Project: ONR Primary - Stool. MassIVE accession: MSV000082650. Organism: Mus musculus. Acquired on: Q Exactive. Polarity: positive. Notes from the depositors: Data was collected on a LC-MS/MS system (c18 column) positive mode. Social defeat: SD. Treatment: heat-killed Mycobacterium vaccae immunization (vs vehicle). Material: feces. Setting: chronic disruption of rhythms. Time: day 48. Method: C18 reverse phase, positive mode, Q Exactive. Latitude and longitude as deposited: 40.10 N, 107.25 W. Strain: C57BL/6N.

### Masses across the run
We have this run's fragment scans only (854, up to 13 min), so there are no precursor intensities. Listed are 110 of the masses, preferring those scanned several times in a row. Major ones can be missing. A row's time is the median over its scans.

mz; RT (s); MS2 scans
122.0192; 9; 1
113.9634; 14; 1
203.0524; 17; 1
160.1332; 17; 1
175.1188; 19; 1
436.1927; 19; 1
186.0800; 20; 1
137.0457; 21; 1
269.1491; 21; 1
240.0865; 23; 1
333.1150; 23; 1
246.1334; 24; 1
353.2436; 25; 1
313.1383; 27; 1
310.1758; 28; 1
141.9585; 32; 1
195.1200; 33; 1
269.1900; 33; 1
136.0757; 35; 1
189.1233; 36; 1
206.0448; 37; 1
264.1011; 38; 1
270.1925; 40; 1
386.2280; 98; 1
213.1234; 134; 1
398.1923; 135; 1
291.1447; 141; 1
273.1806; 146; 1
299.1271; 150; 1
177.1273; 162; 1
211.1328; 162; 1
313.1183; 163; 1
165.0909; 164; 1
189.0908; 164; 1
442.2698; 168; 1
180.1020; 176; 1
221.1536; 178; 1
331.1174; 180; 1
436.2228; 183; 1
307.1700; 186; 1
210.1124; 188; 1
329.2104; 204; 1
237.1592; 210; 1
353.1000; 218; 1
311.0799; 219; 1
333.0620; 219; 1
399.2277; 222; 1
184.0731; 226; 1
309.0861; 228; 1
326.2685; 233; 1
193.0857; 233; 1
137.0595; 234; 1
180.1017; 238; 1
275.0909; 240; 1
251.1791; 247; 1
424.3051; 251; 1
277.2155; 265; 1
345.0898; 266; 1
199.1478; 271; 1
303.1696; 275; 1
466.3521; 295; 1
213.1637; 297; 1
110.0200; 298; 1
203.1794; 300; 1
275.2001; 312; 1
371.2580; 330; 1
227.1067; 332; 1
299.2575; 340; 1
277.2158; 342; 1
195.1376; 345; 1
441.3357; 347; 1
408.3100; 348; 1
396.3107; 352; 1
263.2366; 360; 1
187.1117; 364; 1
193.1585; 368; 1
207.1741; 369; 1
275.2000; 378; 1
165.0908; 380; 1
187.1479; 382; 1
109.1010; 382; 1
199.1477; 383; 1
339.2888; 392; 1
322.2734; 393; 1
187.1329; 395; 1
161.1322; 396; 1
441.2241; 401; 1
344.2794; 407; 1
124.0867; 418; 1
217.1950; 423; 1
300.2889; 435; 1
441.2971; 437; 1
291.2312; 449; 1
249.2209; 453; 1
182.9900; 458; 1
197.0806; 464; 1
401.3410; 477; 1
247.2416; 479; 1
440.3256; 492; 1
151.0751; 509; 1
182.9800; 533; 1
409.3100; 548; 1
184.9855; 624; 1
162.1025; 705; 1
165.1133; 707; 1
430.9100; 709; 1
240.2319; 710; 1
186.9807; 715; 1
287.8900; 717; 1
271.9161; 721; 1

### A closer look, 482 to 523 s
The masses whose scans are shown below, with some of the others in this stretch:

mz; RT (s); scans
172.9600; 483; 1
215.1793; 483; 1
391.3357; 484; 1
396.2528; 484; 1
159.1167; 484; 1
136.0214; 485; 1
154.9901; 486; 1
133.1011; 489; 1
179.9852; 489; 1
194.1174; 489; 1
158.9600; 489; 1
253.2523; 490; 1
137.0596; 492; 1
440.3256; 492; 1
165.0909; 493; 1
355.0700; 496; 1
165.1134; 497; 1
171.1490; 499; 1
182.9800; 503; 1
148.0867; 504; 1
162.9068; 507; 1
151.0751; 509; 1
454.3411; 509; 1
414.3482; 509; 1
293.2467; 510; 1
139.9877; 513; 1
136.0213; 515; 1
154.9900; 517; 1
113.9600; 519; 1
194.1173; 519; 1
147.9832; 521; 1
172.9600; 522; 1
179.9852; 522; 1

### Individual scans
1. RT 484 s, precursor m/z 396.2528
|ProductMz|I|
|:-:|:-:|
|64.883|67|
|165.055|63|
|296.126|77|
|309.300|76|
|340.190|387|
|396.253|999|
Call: Tentative composition C25H34NO3+. Estimated probability 0.64.
Candidates for C25H33NO3 [M+H]+, with the chance of each: 7% COC(=O)c1ccc(N(c2cc(C(C)(C)C)c3c(c2)C(C)(C)CO3)C(C)C)cc1 | 4% CCOC(=O)c1ccc(N(CC)c2cc(C(C)(C)C)c3c(c2)C(C)(C)CO3)cc1 | 89% not listed
Assigned peaks: 396.253: precursor | 340.190: C21H26NO3+ (C4H8 lost) | 165.055: C9H9O3+

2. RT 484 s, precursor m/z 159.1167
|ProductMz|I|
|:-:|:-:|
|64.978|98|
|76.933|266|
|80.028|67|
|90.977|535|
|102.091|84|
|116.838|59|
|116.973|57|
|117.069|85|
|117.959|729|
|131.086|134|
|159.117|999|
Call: Ion formula C12H15+; adduct and structure open. A better scan would help confirm this. Some main peaks are unassigned, so the spectrum may be mixed.

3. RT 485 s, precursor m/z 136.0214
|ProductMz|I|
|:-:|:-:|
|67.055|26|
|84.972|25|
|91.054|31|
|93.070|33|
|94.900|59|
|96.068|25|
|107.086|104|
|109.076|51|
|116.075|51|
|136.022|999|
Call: Likely inorganic or metal-containing ion. A better scan would help confirm this. Estimated probability 0.77.

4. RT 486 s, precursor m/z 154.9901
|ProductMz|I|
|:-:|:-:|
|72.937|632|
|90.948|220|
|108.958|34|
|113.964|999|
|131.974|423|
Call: Likely inorganic or metal-containing ion. Estimated probability 0.80.

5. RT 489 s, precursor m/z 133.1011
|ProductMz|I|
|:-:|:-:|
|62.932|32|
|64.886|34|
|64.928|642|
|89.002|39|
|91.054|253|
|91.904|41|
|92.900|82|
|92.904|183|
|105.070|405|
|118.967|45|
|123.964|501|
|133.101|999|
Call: Ion formula C10H13+; adduct and structure open.

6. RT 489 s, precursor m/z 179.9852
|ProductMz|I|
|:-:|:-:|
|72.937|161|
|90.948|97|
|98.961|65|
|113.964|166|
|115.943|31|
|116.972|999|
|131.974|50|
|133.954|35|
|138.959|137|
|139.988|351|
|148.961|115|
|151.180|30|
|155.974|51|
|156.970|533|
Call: Probably not a sample metabolite as such: iron adduct ion, FeC5H6N3O+. Estimated probability 0.97.

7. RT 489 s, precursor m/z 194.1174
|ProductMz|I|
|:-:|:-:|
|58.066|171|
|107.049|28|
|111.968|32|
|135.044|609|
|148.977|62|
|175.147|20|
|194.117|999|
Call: [M]+ of C11H16NO2; best candidate, uncertain: (4-carboxyphenyl)methyl-trimethylazanium, C[N+](C)(C)Cc1ccc(C(=O)O)cc1. Estimated probability 0.58.
Candidates for C11H16NO2 [M]+, with the chance of each: 58% (4-carboxyphenyl)methyl-trimethylazanium, C[N+](C)(C)Cc1ccc(C(=O)O)cc1 | 6% (3-carboxyphenyl)methyl-trimethylazanium, C[N+](C)(C)Cc1cccc(C(=O)O)c1 | 36% not listed
Assigned peaks: 194.117: precursor | 135.044: C8H7O2+ (C3H9N lost) | 107.049: C7H7O+ (C4H9NO lost) | 58.066: C3H8N+

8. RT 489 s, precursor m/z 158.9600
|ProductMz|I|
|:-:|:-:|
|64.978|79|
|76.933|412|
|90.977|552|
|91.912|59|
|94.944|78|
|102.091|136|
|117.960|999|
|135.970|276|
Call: Likely inorganic or metal-containing ion. Estimated probability 0.80.

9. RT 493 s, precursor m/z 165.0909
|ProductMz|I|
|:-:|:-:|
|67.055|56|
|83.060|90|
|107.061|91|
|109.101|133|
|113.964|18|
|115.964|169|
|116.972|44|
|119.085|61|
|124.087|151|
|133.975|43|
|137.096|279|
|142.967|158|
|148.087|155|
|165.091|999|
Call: [M+H]+ of C10H12O2; best candidate, uncertain: Duroquinone, CC1=C(C)C(=O)C(C)=C(C)C1=O.

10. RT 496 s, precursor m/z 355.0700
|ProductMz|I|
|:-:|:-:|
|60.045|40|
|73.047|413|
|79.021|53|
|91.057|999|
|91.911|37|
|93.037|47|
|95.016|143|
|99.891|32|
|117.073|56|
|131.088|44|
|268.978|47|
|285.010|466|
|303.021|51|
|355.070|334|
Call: Likely siloxane background ion. Estimated probability 0.95.

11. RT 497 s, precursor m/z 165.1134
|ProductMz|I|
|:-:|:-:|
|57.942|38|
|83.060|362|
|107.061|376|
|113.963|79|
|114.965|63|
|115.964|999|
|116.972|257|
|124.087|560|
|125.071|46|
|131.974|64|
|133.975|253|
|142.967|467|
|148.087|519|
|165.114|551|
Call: Tentative composition C8H13N4+.

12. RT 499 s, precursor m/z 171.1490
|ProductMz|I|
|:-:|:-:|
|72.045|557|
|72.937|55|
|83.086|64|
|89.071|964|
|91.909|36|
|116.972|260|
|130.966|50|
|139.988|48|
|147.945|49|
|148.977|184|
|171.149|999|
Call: [M+H]+ of C9H18N2O; best candidate, uncertain: 3-Cyclohexyl-1,1-dimethylurea, CN(C)C(=O)NC1CCCCC1. Estimated probability 0.58.
Candidates for C9H18N2O [M+H]+, with the chance of each: 58% 3-Cyclohexyl-1,1-dimethylurea, CN(C)C(=O)NC1CCCCC1 | 42% not listed
Assigned peaks: 171.149: precursor | 89.071: C3H9N2O+ (C6H10 lost) | 83.086: C6H11+ (C3H8N2O lost) | 72.045: C3H6NO+ (C6H13N lost)

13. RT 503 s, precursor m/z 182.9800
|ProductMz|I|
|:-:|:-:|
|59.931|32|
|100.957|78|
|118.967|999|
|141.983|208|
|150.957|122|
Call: Likely inorganic or metal-containing ion. Estimated probability 0.80.

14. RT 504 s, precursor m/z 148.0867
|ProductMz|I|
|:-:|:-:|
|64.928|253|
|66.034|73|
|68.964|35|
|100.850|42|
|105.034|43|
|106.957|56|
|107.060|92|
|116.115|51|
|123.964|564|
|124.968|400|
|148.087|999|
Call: Tentative composition C8H10N3+. Some main peaks are unassigned, so the spectrum may be mixed.

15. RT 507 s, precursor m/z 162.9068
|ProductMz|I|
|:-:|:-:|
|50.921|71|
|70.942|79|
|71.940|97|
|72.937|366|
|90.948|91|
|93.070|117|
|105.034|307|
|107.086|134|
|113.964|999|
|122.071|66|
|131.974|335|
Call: Likely inorganic or metal-containing ion. Estimated probability 0.80.

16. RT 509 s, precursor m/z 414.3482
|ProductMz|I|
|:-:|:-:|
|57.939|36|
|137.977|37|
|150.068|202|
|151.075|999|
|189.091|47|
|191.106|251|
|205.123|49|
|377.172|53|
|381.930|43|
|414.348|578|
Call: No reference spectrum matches. Ranked ion formulas (unconfirmed): C24H49NO2P+ 0.11.

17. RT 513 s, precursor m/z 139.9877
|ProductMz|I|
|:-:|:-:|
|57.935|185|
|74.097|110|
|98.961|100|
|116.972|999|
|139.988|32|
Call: Likely inorganic or metal-containing ion. Estimated probability 0.80.

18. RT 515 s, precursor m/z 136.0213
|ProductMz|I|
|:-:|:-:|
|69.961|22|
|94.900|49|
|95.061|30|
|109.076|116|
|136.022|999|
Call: Tentative composition C7H6NS+.

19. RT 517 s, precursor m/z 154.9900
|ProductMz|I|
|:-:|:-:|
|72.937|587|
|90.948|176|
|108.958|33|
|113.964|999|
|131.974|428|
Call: Likely inorganic or metal-containing ion. Estimated probability 0.80.

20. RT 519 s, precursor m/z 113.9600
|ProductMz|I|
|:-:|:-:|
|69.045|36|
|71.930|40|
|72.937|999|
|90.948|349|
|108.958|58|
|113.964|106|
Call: Likely inorganic or metal-containing ion. Estimated probability 0.80.

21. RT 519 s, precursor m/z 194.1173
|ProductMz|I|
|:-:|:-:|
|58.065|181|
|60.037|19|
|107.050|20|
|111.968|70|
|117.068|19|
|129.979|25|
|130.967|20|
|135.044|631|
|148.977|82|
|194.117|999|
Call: Ion formula C11H16NO2+; adduct and structure open. A better scan would help confirm this. Estimated probability 0.97.
Candidates for C11H16NO2 [M]+, with the chance of each: 47% (4-carboxyphenyl)methyl-trimethylazanium, C[N+](C)(C)Cc1ccc(C(=O)O)cc1 | 53% not listed
Assigned peaks: 194.117: precursor | 135.044: C8H7O2+ (C3H9N lost) | 58.065: C3H8N+

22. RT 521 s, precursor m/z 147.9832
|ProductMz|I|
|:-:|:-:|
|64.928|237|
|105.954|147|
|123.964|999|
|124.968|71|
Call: Likely inorganic or metal-containing ion. Estimated probability 0.80.

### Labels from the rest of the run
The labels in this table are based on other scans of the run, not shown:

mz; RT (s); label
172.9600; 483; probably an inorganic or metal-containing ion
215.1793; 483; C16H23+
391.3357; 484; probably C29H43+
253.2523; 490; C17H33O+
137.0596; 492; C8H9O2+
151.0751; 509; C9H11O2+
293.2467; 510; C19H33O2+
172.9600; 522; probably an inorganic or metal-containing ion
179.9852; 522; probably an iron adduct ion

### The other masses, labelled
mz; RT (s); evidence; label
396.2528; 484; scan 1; tentatively C25H34NO3+
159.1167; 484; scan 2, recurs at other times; probably C12H15+ (the spectrum may be mixed) (perhaps background, or a peak's tail)
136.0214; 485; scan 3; probably an inorganic or metal-containing ion
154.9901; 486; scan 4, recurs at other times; probably an inorganic or metal-containing ion (perhaps background, or a peak's tail)
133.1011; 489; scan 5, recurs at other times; probably C10H13+ (perhaps background, or a peak's tail)
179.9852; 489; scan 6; probably an iron adduct ion
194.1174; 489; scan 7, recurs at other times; tentatively (4-carboxyphenyl)methyl-trimethylazanium, C11H16NO2 [M]+, usually a lab contaminant (perhaps background, or a peak's tail)
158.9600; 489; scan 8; probably an inorganic or metal-containing ion
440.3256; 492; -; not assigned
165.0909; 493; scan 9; tentatively Duroquinone, C10H12O2 [M+H]+
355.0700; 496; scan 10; probably a siloxane background ion
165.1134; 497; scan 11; tentatively C8H13N4+
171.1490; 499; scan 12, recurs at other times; tentatively 3-Cyclohexyl-1,1-dimethylurea, C9H18N2O [M+H]+ (perhaps background, or a peak's tail)
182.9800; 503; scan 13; probably an inorganic or metal-containing ion
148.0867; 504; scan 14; tentatively C8H10N3+ (the spectrum may be mixed)
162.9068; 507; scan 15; probably an inorganic or metal-containing ion
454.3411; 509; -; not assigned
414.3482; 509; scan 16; not assigned
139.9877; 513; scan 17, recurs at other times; probably an inorganic or metal-containing ion (perhaps background, or a peak's tail)
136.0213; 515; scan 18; tentatively C7H6NS+
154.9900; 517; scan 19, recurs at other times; probably an inorganic or metal-containing ion (perhaps background, or a peak's tail)
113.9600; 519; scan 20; probably an inorganic or metal-containing ion
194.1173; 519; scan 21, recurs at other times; probably C11H16NO2+ (perhaps background, or a peak's tail)
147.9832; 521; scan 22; probably an inorganic or metal-containing ion